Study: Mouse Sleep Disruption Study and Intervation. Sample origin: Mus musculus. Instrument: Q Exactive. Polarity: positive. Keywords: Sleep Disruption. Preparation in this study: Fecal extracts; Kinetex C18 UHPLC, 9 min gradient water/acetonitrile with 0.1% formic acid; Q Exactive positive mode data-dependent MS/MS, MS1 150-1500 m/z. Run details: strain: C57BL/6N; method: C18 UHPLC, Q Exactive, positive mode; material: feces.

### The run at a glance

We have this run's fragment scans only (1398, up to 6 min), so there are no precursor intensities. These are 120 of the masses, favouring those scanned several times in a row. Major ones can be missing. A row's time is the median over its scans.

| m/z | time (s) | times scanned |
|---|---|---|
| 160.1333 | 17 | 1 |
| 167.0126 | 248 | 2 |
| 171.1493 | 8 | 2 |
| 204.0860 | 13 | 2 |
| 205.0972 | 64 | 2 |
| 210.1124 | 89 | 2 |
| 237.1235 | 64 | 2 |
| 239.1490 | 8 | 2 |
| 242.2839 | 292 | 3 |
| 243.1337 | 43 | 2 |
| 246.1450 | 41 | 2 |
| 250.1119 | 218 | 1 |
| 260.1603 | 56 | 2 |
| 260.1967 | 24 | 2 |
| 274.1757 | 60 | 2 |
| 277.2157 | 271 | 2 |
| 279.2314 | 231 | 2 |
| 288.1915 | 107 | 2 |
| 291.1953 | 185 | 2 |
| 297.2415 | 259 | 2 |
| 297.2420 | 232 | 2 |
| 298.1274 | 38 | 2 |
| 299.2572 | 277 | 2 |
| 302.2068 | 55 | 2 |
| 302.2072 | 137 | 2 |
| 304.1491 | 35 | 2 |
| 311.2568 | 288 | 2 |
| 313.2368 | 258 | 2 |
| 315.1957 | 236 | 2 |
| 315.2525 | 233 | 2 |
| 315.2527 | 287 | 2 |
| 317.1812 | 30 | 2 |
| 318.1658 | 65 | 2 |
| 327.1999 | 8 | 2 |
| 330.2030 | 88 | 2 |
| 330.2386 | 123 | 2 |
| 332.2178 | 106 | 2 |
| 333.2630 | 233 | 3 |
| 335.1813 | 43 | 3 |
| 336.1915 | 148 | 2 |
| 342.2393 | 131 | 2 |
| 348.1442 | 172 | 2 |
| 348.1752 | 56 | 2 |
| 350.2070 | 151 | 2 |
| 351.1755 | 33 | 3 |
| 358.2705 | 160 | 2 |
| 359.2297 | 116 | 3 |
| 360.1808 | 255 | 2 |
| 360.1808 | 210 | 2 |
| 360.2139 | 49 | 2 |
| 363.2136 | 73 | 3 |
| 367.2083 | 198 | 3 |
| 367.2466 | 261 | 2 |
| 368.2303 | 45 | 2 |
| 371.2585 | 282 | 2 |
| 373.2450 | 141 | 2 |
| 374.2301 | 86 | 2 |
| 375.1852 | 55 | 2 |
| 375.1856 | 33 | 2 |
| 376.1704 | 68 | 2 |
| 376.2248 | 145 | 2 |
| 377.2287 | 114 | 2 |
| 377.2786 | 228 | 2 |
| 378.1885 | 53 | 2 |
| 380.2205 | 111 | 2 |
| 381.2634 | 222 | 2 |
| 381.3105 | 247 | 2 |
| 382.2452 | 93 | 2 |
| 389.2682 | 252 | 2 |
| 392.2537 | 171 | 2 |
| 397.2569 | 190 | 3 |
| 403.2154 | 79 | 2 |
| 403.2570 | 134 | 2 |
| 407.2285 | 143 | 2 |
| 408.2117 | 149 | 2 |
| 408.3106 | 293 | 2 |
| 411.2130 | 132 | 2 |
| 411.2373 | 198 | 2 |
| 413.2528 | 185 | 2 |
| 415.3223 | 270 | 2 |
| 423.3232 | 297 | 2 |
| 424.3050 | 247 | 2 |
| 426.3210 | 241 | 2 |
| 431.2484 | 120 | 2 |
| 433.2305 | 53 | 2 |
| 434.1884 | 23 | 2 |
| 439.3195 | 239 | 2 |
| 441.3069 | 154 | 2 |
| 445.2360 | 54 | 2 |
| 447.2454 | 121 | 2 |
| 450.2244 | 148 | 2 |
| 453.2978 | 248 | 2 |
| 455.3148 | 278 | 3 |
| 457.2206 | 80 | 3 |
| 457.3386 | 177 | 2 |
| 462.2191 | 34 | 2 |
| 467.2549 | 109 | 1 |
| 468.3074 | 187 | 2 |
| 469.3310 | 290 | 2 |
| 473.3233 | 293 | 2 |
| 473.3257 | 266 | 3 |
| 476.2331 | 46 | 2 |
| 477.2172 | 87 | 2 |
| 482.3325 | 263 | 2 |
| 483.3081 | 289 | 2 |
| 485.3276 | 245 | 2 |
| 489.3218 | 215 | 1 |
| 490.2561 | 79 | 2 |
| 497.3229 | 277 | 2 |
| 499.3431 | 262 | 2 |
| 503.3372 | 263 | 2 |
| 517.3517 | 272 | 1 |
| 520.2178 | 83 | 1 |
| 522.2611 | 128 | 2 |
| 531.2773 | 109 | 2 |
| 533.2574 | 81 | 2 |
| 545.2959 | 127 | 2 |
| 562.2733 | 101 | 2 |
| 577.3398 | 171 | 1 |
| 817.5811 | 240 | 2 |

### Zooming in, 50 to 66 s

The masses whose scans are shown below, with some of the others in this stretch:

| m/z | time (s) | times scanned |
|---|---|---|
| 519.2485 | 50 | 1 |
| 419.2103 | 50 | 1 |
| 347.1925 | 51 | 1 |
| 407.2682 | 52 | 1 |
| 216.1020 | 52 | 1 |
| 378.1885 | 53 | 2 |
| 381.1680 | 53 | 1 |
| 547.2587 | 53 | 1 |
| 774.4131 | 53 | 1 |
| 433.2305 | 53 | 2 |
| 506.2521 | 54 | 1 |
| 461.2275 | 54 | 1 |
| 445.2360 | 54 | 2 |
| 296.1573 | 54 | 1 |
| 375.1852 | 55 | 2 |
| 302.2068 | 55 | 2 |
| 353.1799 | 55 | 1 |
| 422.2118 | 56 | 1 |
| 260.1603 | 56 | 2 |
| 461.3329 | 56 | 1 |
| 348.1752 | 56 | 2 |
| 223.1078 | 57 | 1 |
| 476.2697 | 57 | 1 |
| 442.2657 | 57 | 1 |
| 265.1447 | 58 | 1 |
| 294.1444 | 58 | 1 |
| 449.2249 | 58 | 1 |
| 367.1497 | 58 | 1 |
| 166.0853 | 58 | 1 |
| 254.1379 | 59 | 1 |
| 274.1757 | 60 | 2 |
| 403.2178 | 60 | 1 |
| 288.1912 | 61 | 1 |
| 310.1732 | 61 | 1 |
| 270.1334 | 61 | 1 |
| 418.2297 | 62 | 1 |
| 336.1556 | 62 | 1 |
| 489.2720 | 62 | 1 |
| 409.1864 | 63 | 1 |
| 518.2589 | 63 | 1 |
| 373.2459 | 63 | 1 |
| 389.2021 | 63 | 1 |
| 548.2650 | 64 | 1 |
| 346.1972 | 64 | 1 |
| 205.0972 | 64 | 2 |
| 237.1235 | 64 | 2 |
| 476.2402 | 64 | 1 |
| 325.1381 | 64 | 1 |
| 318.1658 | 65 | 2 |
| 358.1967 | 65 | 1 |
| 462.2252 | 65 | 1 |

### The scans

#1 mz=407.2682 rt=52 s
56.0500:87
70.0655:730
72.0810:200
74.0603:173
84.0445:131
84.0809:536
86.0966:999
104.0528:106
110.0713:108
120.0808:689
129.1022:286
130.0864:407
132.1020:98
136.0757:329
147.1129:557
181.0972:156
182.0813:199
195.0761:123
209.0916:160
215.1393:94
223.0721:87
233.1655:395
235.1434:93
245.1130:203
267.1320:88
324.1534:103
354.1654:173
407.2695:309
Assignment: Likely formula C21H34N4O4 ([M+H]+, ion C21H35N4O4+). Estimated probability 0.96. Class: Polypeptides.
Structure candidates for C21H34N4O4 [M+H]+, most likely first:
  19% phenylalanylleucyllysine, CC(C)CC(NC(=O)C(N)Cc1ccccc1)C(=O)NC(CCCCN)C(=O)O
  13% FIK, CCC(C)C(NC(=O)C(N)Cc1ccccc1)C(=O)NC(CCCCN)C(=O)O
  3% leucylphenylalanyllysine, CC(C)CC(N)C(=O)NC(Cc1ccccc1)C(=O)NC(CCCCN)C(=O)O
  65% something else
Assigned peaks:
  56.0500 = C3H6N+
  70.0655 = C4H8N+
  72.0810 = C4H10N+
  74.0603 = C3H8NO+
  84.0445 = C4H6NO+
  84.0809 = C5H10N+
  86.0966 = C5H12N+
  110.0713 = C5H8N3+
  130.0864 = C6H12NO2+
  132.1020 = C6H14NO2+
  136.0757 = C8H10NO+
  147.1129 = C6H15N2O2+
  181.0972 = C9H13N2O2+
  182.0813 = C9H12NO3+
  195.0761 = C9H11N2O3+
  209.0916 = C10H13N2O3+
  215.1393 = C10H19N2O3+
  223.0721 = C10H11N2O4+
  233.1655 = C14H21N2O+
  235.1434 = C13H19N2O2+
  407.2695 = C21H35N4O4+ (precursor)

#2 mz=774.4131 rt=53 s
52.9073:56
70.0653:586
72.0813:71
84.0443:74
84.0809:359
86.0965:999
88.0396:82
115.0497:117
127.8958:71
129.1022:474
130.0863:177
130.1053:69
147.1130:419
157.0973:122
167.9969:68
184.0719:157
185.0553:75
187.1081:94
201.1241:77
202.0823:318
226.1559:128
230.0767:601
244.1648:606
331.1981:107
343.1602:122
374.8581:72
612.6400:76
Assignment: Tentative composition C36H56N9O10+. This ion alone may not settle the call. Estimated probability 0.63.
Assigned peaks:
  70.0653 = C4H8N+
  72.0813 = C4H10N+
  84.0443 = C4H6NO+
  84.0809 = C5H10N+
  86.0965 = C5H12N+
  88.0396 = C3H6NO2+
  115.0497 = C4H7N2O2+
  130.0863 = C6H12NO2+
  147.1130 = C6H15N2O2+
  157.0973 = C7H13N2O2+
  184.0719 = C7H10N3O3+
  185.0553 = C7H9N2O4+
  187.1081 = C8H15N2O3+
  201.1241 = C9H17N2O3+
  202.0823 = C7H12N3O4+
  226.1559 = C11H20N3O2+
  230.0767 = C8H12N3O5+
  244.1648 = C11H22N3O3+

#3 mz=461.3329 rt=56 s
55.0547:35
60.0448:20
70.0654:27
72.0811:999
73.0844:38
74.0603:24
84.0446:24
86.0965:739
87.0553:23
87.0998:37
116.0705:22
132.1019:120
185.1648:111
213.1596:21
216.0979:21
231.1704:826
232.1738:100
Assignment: The ion is C22H45N4O6+. Estimated probability 0.98. Class: Carboxylic acids and derivatives.
Assigned peaks:
  72.0811 = C4H10N+
  86.0965 = C5H12N+
  132.1019 = C6H14NO2+
  185.1648 = C10H21N2O+
  231.1704 = C11H23N2O3+

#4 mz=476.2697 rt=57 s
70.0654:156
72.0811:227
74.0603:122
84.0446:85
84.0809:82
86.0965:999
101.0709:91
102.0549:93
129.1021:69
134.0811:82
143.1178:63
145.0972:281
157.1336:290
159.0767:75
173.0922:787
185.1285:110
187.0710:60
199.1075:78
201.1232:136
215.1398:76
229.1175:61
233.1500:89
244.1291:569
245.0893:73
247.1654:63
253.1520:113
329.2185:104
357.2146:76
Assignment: Likely formula C20H37N5O8 ([M+H]+, ion C20H38N5O8+). Estimated probability 0.93.
Assigned peaks:
  70.0654 = C4H8N+
  72.0811 = C4H10N+
  74.0603 = C3H8NO+
  84.0446 = C4H6NO+
  84.0809 = C5H10N+
  86.0965 = C5H12N+
  101.0709 = C4H9N2O+
  102.0549 = C4H8NO2+
  134.0811 = C5H12NO3+
  143.1178 = C7H15N2O+
  145.0972 = C6H13N2O2+
  157.1336 = C8H17N2O+
  159.0767 = C6H11N2O3+
  173.0922 = C7H13N2O3+
  185.1285 = C9H17N2O2+
  187.0710 = C7H11N2O4+
  199.1075 = C9H15N2O3+
  201.1232 = C9H17N2O3+
  215.1398 = C10H19N2O3+
  229.1175 = C10H17N2O4+
  233.1500 = C10H21N2O4+
  244.1291 = C10H18N3O4+
  247.1654 = C11H23N2O4+
  329.2185 = C15H29N4O4+

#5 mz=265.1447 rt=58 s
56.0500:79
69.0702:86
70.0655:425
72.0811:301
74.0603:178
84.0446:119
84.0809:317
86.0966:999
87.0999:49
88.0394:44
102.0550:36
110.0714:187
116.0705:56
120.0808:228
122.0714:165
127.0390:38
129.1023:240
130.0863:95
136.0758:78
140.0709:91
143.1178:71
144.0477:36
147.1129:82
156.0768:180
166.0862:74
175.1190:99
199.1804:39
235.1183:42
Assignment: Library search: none. Ranked ion formulas (unconfirmed): C16H17N4+, score 0.31. Low-mass fragments fit 84.0446 C4H6NO+, 74.0603 C3H8NO+, 72.0811 C4H10N+, 70.0655 C4H8N+, 69.0702 C5H9+, 56.0500 C3H6N+. Commonly read as 70.0655 (proline immonium), though other structures fit.

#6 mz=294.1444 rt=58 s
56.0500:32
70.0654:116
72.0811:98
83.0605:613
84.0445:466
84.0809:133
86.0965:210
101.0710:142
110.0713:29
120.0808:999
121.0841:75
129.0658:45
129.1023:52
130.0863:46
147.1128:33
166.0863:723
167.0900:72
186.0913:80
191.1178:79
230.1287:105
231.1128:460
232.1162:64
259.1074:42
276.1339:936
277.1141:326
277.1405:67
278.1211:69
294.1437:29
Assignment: Tentatively Gln-Phe, NC(=O)CCC(N)C(=O)NC(Cc1ccccc1)C(=O)O or a related isomer (C14H19N3O4, [M+H]+). Estimated probability 0.68. Class: Carboxylic acids and derivatives.
Assigned peaks:
  70.0654 = C4H8N+
  72.0811 = C4H10N+
  83.0605 = C4H7N2+
  84.0445 = C4H6NO+
  84.0809 = C5H10N+
  86.0965 = C5H12N+
  101.0710 = C4H9N2O+
  129.0658 = C5H9N2O2+
  130.0863 = C6H12NO2+
  166.0863 = C9H12NO2+
  186.0913 = C12H12NO+
  191.1178 = C11H15N2O+
  230.1287 = C13H16N3O+ (loss of CH2O2 + H2O)
  231.1128 = C13H15N2O2+ (loss of CH5NO2)
  259.1074 = C14H15N2O3+ (loss of H2O + NH3)
  276.1339 = C14H18N3O3+ (loss of H2O)
  294.1437 = C14H20N3O4+ (precursor)

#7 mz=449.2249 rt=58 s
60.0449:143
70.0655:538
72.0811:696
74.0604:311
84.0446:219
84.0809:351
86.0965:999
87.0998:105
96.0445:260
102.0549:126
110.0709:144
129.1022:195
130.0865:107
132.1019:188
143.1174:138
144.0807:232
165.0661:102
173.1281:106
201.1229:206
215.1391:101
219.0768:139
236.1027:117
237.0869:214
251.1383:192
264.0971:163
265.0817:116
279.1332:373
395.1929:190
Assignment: Tentative composition C18H33N4O9+. Estimated probability 0.59.
Assigned peaks:
  60.0449 = C2H6NO+
  70.0655 = C4H8N+
  72.0811 = C4H10N+
  74.0604 = C3H8NO+
  84.0446 = C4H6NO+
  84.0809 = C5H10N+
  86.0965 = C5H12N+
  96.0445 = C5H6NO+
  102.0549 = C4H8NO2+
  110.0709 = C5H8N3+
  130.0865 = C6H12NO2+
  132.1019 = C6H14NO2+
  143.1174 = C7H15N2O+
  144.0807 = C10H10N+
  165.0661 = C8H9N2O2+
  173.1281 = C8H17N2O2+
  201.1229 = C9H17N2O3+
  215.1391 = C10H19N2O3+
  219.0768 = C11H11N2O3+
  236.1027 = C11H14N3O3+
  237.0869 = C11H13N2O4+
  251.1383 = C13H19N2O3+
  395.1929 = C18H27N4O6+ (loss of 3 H2O)

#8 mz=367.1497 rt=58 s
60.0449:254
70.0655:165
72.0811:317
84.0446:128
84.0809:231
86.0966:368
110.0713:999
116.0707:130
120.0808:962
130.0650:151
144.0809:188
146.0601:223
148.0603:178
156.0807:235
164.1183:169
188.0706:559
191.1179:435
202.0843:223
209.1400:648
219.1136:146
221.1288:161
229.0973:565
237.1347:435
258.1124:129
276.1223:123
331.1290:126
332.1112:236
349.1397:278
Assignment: Likely formula C17H22N2O7 ([M+H]+, ion C17H23N2O7+). Estimated probability 0.95.
Structure candidates for C17H22N2O7 [M+H]+, most likely first:
  9% 1-beta-D-Glucopyranosyl-L-tryptophan, NC(Cc1cn(C2OC(CO)C(O)C(O)C2O)c2ccccc12)C(=O)O
  6% Tryptophan 2-C-mannoside, NC(Cc1c(C2OC(CO)C(O)C(O)C2O)[nH]c2ccccc12)C(=O)O
  85% something else
Assigned peaks:
  60.0449 = C2H6NO+
  70.0655 = C4H8N+
  72.0811 = C4H10N+
  84.0446 = C4H6NO+
  84.0809 = C5H10N+
  86.0966 = C5H12N+
  116.0707 = C5H10NO2+
  130.0650 = C9H8N+
  144.0809 = C10H10N+
  146.0601 = C9H8NO+
  148.0603 = C5H10NO4+
  156.0807 = C11H10N+
  188.0706 = C11H10NO2+
  191.1179 = C11H15N2O+
  209.1400 = C12H19NO2+•
  219.1136 = C12H15N2O2+
  221.1288 = C12H17N2O2+
  229.0973 = C13H13N2O2+
  258.1124 = C15H16NO3+
  276.1223 = C15H18NO4+ (loss of C2H5NO3)
  331.1290 = C17H19N2O5+ (loss of 2 H2O)
  332.1112 = C17H18NO6+ (loss of H2O + NH3)
  349.1397 = C17H21N2O6+ (loss of H2O)

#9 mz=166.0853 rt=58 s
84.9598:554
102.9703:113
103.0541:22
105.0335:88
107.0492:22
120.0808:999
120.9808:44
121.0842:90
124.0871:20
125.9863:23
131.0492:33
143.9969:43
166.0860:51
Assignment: The ion is C9H12NO2+. Possibly formed in the source. Estimated probability 1.00.
Assigned peaks:
  105.0335 = C7H5O+ (loss of C2H7NO)
  166.0860 = C9H12NO2+ (precursor)

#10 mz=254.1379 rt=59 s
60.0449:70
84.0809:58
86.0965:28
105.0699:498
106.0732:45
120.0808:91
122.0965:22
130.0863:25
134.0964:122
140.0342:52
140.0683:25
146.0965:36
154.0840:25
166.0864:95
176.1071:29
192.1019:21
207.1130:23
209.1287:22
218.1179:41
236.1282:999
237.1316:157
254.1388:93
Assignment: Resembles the [M+H]+ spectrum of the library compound (OCC(O)C(O)C(O)CNCCc1ccccc1, m/z 256.1543); the precursor differs by -H2. That gives C13H19NO4 ([M+H]+). The formula is firmer than the structure.
Assigned peaks:
  105.0699 = C8H9+
  122.0965 = C8H12N+
  134.0964 = C9H12N+
  146.0965 = C10H12N+
  218.1179 = C13H16NO2+ (loss of 2 H2O)
  236.1282 = C13H18NO3+ (loss of H2O)
  254.1388 = C13H20NO4+ (precursor)

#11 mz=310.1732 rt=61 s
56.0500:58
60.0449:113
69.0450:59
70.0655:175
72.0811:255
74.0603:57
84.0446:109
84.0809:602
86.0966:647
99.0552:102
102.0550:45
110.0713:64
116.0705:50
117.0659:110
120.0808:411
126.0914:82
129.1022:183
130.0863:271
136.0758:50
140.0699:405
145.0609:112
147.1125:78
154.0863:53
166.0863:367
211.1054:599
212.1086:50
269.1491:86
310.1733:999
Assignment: Likely formula C13H25N3O4 ([M+Na]+, ion C13H25N3NaO4+). Estimated probability 0.74.
Assigned peaks:
  56.0500 = C3H6N+
  60.0449 = C2H6NO+
  69.0450 = C3H5N2+
  70.0655 = C4H8N+
  72.0811 = C4H10N+
  74.0603 = C3H8NO+
  84.0446 = C4H6NO+
  84.0809 = C5H10N+
  86.0966 = C5H12N+
  99.0552 = C4H7N2O+
  102.0550 = C4H8NO2+
  110.0713 = C5H8N3+
  116.0705 = C5H10NO2+
  117.0659 = C4H9N2O2+
  126.0914 = C7H12NO+
  130.0863 = C6H12NO2+
  136.0758 = C8H10NO+
  140.0699 = C7H10NO2+
  145.0609 = C5H9N2O3+
  147.1125 = C6H15N2O2+
  154.0863 = C8H12NO2+
  166.0863 = C9H12NO2+
  211.1054 = C8H16N2NaO3+ (loss of C5H9NO)
  269.1491 = C13H21N2O4+
  310.1733 = C13H25N3NaO4+ (precursor)

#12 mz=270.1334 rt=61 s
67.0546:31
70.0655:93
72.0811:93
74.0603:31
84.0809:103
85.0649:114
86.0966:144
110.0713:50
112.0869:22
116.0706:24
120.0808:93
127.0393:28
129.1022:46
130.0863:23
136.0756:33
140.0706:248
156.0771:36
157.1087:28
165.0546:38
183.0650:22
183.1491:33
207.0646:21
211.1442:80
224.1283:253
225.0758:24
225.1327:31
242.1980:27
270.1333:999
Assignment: Likely formula C13H19NO5 ([M+H]+, ion C13H20NO5+). Estimated probability 0.77.
Assigned peaks:
  67.0546 = C5H7+
  70.0655 = C4H8N+
  72.0811 = C4H10N+
  74.0603 = C3H8NO+
  84.0809 = C5H10N+
  85.0649 = C5H9O+
  86.0966 = C5H12N+
  116.0706 = C5H10NO2+
  127.0393 = C6H7O3+
  130.0863 = C6H12NO2+
  136.0756 = C8H10NO+
  140.0706 = C7H10NO2+
  165.0546 = C9H9O3+
  183.0650 = C9H11O4+ (loss of C4H9NO)
  207.0646 = C11H11O4+
  224.1283 = C12H18NO3+ (loss of CH2O2)
  225.0758 = C11H13O5+ (loss of C2H7N)
  270.1333 = C13H20NO5+ (precursor)

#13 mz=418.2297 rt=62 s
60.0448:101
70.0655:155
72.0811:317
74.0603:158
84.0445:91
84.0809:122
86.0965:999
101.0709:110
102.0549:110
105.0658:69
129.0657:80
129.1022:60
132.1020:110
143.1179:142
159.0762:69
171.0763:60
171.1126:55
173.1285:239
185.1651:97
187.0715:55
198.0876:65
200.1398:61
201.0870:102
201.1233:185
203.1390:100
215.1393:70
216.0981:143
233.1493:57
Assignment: Tentative composition C17H32N5O7+. A better scan would help confirm this. Estimated probability 0.72.
Assigned peaks:
  60.0448 = C2H6NO+
  70.0655 = C4H8N+
  72.0811 = C4H10N+
  74.0603 = C3H8NO+
  84.0445 = C4H6NO+
  84.0809 = C5H10N+
  86.0965 = C5H12N+
  101.0709 = C4H9N2O+
  102.0549 = C4H8NO2+
  105.0658 = C3H9N2O2+
  129.0657 = C5H9N2O2+
  132.1020 = C6H14NO2+
  143.1179 = C7H15N2O+
  159.0762 = C6H11N2O3+
  171.0763 = C7H11N2O3+
  171.1126 = C8H15N2O2+
  173.1285 = C8H17N2O2+
  185.1651 = C10H21N2O+
  187.0715 = C7H11N2O4+
  198.0876 = C8H12N3O3+
  200.1398 = C9H18N3O2+
  201.0870 = C8H13N2O4+
  201.1233 = C9H17N2O3+
  203.1390 = C9H19N2O3+
  215.1393 = C10H19N2O3+
  216.0981 = C8H14N3O4+
  233.1493 = C10H21N2O4+

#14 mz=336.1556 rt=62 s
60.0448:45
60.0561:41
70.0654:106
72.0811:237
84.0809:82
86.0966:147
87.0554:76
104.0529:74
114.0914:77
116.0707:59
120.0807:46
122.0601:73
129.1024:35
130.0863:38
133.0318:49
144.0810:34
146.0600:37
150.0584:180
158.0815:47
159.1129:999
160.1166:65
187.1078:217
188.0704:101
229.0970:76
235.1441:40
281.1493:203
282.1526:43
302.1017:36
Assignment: Likely formula C16H21N3O5 ([M+H]+, ion C16H22N3O5+). Estimated probability 0.89. Class: Carboxylic acids and derivatives. A better scan would help confirm this.
Structure candidates for C16H21N3O5 [M+H]+, most likely first:
  39% Gly-Tyr-Pro, NCC(=O)NC(Cc1ccc(O)cc1)C(=O)N1CCCC1C(=O)O
  61% something else
Assigned peaks:
  60.0448 = C2H6NO+
  70.0654 = C4H8N+
  72.0811 = C4H10N+
  84.0809 = C5H10N+
  86.0966 = C5H12N+
  87.0554 = C3H7N2O+
  114.0914 = C6H12NO+
  116.0707 = C5H10NO2+
  122.0601 = C7H8NO+
  158.0815 = C7H12NO3+
  159.1129 = C7H15N2O2+
  187.1078 = C8H15N2O3+
  188.0704 = C11H10NO2+
  229.0970 = C13H13N2O2+
  235.1441 = C13H19N2O2+
  281.1493 = C14H21N2O4+ (loss of C2HNO)

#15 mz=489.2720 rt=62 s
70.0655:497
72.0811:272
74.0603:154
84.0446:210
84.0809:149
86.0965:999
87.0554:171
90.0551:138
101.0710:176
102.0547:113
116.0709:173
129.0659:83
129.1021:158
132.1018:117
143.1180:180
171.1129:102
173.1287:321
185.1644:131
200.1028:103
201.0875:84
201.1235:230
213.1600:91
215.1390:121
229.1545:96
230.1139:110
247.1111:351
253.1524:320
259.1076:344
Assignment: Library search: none. No formula scored well. Low-mass fragments fit 143.1180 C7H15N2O+, 129.0659 C5H9N2O2+, 116.0709 C5H10NO2+, 102.0547 C4H8NO2+, 101.0710 C4H9N2O+, 90.0551 C3H8NO2+, 87.0554 C3H7N2O+, 86.0965 C5H12N+, 84.0809 C5H10N+, 84.0446 C4H6NO+, 74.0603 C3H8NO+, 72.0811 C4H10N+, 70.0655 C4H8N+. Commonly read as 86.0965 (leucine or isoleucine immonium), 84.0446 (glutamate or glutamine fragment), 70.0655 (proline immonium), though other structures fit.

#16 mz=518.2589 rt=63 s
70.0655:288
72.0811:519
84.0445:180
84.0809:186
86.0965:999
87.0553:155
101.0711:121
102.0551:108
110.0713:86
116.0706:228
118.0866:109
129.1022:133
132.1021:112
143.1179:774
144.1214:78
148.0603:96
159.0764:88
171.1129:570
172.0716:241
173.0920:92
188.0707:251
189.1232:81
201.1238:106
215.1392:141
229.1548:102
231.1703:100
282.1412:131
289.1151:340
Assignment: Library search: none. No formula scored well. Low-mass fragments fit 173.0920 C7H13N2O3+, 159.0764 C6H11N2O3+, 132.1021 C6H14NO2+, 118.0866 C5H12NO2+, 116.0706 C5H10NO2+, 110.0713 C5H8N3+, 102.0551 C4H8NO2+, 101.0711 C4H9N2O+, 87.0553 C3H7N2O+, 86.0965 C5H12N+, 84.0809 C5H10N+, 84.0445 C4H6NO+, 72.0811 C4H10N+, 70.0655 C4H8N+. Commonly read as 86.0965 (leucine or isoleucine immonium), 84.0809 (lysine or pipecolate immonium), 84.0445 (glutamate or glutamine fragment), though other structures fit.

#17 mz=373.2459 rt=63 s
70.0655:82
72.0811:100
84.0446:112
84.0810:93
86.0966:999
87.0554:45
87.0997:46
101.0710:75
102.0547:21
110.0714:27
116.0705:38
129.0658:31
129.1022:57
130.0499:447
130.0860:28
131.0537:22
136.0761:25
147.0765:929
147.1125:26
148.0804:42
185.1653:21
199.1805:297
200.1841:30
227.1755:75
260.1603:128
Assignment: Likely formula C17H32N4O5 ([M+H]+, ion C17H33N4O5+). Estimated probability 0.96.
Assigned peaks:
  70.0655 = C4H8N+
  72.0811 = C4H10N+
  84.0446 = C4H6NO+
  84.0810 = C5H10N+
  86.0966 = C5H12N+
  87.0554 = C3H7N2O+
  101.0710 = C4H9N2O+
  130.0499 = C5H8NO3+
  147.0765 = C5H11N2O3+
  199.1805 = C11H23N2O+
  227.1755 = C12H23N2O2+
  260.1603 = C11H22N3O4+

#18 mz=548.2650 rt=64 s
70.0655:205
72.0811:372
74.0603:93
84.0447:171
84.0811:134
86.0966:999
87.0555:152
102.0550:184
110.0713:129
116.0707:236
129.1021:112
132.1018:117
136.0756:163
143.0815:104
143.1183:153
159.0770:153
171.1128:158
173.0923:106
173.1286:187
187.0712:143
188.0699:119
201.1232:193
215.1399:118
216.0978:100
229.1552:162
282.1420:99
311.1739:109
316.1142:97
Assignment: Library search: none. No formula scored well. Low-mass fragments fit 173.0923 C7H13N2O3+, 143.1183 C7H15N2O+, 143.0815 C6H11N2O2+, 116.0707 C5H10NO2+, 102.0550 C4H8NO2+, 87.0555 C3H7N2O+, 86.0966 C5H12N+, 84.0811 C5H10N+, 84.0447 C4H6NO+, 74.0603 C3H8NO+, 72.0811 C4H10N+, 70.0655 C4H8N+. Commonly read as 86.0966 (leucine or isoleucine immonium), 84.0447 (glutamate or glutamine fragment), 70.0655 (proline immonium), though other structures fit.

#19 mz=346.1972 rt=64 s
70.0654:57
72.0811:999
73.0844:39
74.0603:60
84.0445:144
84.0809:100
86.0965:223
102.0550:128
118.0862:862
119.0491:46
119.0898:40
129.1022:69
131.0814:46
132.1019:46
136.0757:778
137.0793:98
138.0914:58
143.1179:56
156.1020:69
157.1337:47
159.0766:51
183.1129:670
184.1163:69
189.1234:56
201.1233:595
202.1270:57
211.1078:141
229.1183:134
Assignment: Tentatively Glu-Val-Val, CC(C)C(NC(=O)C(NC(=O)C(N)CCC(=O)O)C(C)C)C(=O)O or a related isomer (C15H27N3O6, [M+H]+). Estimated probability 0.58.
Assigned peaks:
  70.0654 = C4H8N+
  72.0811 = C4H10N+
  74.0603 = C3H8NO+
  84.0445 = C4H6NO+
  84.0809 = C5H10N+
  86.0965 = C5H12N+
  102.0550 = C4H8NO2+
  118.0862 = C5H12NO2+
  119.0491 = C8H7O+
  131.0814 = C5H11N2O2+
  132.1019 = C6H14NO2+
  136.0757 = C8H10NO+
  138.0914 = C8H12NO+
  143.1179 = C7H15N2O+
  156.1020 = C8H14NO2+
  157.1337 = C8H17N2O+
  159.0766 = C6H11N2O3+
  183.1129 = C9H15N2O2+
  189.1234 = C8H17N2O3+
  201.1233 = C9H17N2O3+
  211.1078 = C10H15N2O3+
  229.1183 = C10H17N2O4+

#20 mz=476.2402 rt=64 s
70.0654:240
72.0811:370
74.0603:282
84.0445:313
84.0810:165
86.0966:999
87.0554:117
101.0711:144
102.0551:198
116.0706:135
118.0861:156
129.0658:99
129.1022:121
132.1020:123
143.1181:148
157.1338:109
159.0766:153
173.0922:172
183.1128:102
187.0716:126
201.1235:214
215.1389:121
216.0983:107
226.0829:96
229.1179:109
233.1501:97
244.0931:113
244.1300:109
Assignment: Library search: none. No formula scored well. Low-mass fragments fit 173.0922 C7H13N2O3+, 159.0766 C6H11N2O3+, 157.1338 C8H17N2O+, 143.1181 C7H15N2O+, 129.0658 C5H9N2O2+, 118.0861 C5H12NO2+, 116.0706 C5H10NO2+, 102.0551 C4H8NO2+, 101.0711 C4H9N2O+, 87.0554 C3H7N2O+, 86.0966 C5H12N+, 84.0810 C5H10N+, 84.0445 C4H6NO+, 74.0603 C3H8NO+, 72.0811 C4H10N+, 70.0654 C4H8N+. Commonly read as 86.0966 (leucine or isoleucine immonium), 84.0810 (lysine or pipecolate immonium), 84.0445 (glutamate or glutamine fragment), though other structures fit.

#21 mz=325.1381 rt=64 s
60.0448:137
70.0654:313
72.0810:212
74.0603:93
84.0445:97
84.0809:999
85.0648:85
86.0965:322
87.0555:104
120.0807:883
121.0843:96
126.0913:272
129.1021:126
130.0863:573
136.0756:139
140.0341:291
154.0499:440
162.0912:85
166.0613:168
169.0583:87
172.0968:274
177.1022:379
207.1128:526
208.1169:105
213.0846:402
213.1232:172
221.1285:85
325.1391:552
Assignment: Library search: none. Ranked ion formulas (unconfirmed): C15H21N2O6+, score 0.13. Low-mass fragments fit 140.0341 C6H6NO3+, 87.0555 C3H7N2O+, 86.0965 C5H12N+, 84.0809 C5H10N+, 84.0445 C4H6NO+, 74.0603 C3H8NO+, 72.0810 C4H10N+, 70.0654 C4H8N+, 60.0448 C2H6NO+. Commonly read as 86.0965 (leucine or isoleucine immonium), 84.0809 (lysine or pipecolate immonium), 70.0654 (proline immonium), though other structures fit.

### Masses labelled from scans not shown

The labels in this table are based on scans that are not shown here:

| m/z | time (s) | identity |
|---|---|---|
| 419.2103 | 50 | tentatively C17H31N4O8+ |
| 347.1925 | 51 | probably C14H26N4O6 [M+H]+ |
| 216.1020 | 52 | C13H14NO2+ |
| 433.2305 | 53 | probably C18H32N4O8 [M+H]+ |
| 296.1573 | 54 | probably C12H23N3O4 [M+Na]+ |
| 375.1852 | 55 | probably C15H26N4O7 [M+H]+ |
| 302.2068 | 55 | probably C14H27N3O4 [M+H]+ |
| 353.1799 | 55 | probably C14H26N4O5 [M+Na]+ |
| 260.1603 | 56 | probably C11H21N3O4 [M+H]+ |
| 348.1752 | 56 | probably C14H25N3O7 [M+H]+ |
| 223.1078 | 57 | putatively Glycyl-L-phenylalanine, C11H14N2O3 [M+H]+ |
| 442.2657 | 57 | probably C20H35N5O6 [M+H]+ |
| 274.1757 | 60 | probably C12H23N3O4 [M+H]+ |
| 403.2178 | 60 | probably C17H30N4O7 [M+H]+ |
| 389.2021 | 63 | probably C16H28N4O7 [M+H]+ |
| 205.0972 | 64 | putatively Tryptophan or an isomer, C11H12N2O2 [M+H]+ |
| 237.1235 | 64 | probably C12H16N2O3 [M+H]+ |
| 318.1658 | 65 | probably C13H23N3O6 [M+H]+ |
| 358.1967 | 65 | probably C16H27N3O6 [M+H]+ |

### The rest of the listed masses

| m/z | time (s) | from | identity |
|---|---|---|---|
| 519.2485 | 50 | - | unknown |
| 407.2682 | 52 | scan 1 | probably C21H34N4O4 [M+H]+ |
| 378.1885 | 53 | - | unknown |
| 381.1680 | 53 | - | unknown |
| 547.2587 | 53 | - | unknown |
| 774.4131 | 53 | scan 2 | tentatively C36H56N9O10+ |
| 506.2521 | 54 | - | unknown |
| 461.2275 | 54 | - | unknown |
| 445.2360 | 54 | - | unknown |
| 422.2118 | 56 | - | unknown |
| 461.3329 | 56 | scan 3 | C22H45N4O6+ |
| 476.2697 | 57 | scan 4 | probably C20H37N5O8 [M+H]+ |
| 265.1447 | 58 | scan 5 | unknown |
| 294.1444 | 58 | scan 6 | tentatively Gln-Phe or an isomer, C14H19N3O4 [M+H]+ |
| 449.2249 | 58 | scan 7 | tentatively C18H33N4O9+ |
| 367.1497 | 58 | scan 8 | probably C17H22N2O7 [M+H]+ |
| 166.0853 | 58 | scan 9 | C9H12NO2+ |
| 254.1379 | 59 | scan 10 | probably C13H19NO4 [M+H]+ |
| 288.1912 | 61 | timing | probably [M+H]+ of the molecule that gives 310.1732 (C13H25N3O4) |
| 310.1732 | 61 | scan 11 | probably C13H25N3O4 [M+Na]+ |
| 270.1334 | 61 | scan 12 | probably C13H19NO5 [M+H]+ |
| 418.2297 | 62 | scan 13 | tentatively C17H32N5O7+ |
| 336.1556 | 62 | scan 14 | probably C16H21N3O5 [M+H]+ |
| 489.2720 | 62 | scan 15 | unknown |
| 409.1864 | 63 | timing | probably [2M+H]+ of the molecule that gives 205.0972 (putatively Tryptophan or an isomer) |
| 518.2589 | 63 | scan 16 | unknown |
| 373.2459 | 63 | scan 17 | probably C17H32N4O5 [M+H]+ |
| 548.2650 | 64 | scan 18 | unknown |
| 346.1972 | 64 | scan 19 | tentatively Glu-Val-Val or an isomer, C15H27N3O6 [M+H]+ |
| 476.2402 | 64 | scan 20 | unknown |
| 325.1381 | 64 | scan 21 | unknown |
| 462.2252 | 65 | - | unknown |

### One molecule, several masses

- At 61 s, 2 masses probably come from one molecule, C13H25N3O4: 310.1732 [M+Na]+ and 288.1912 [M+H]+.
- At 64 s, 2 masses probably come from one molecule, putatively Tryptophan or an isomer (C11H12N2O2): 205.0972 [M+H]+ and 409.1864 [2M+H]+.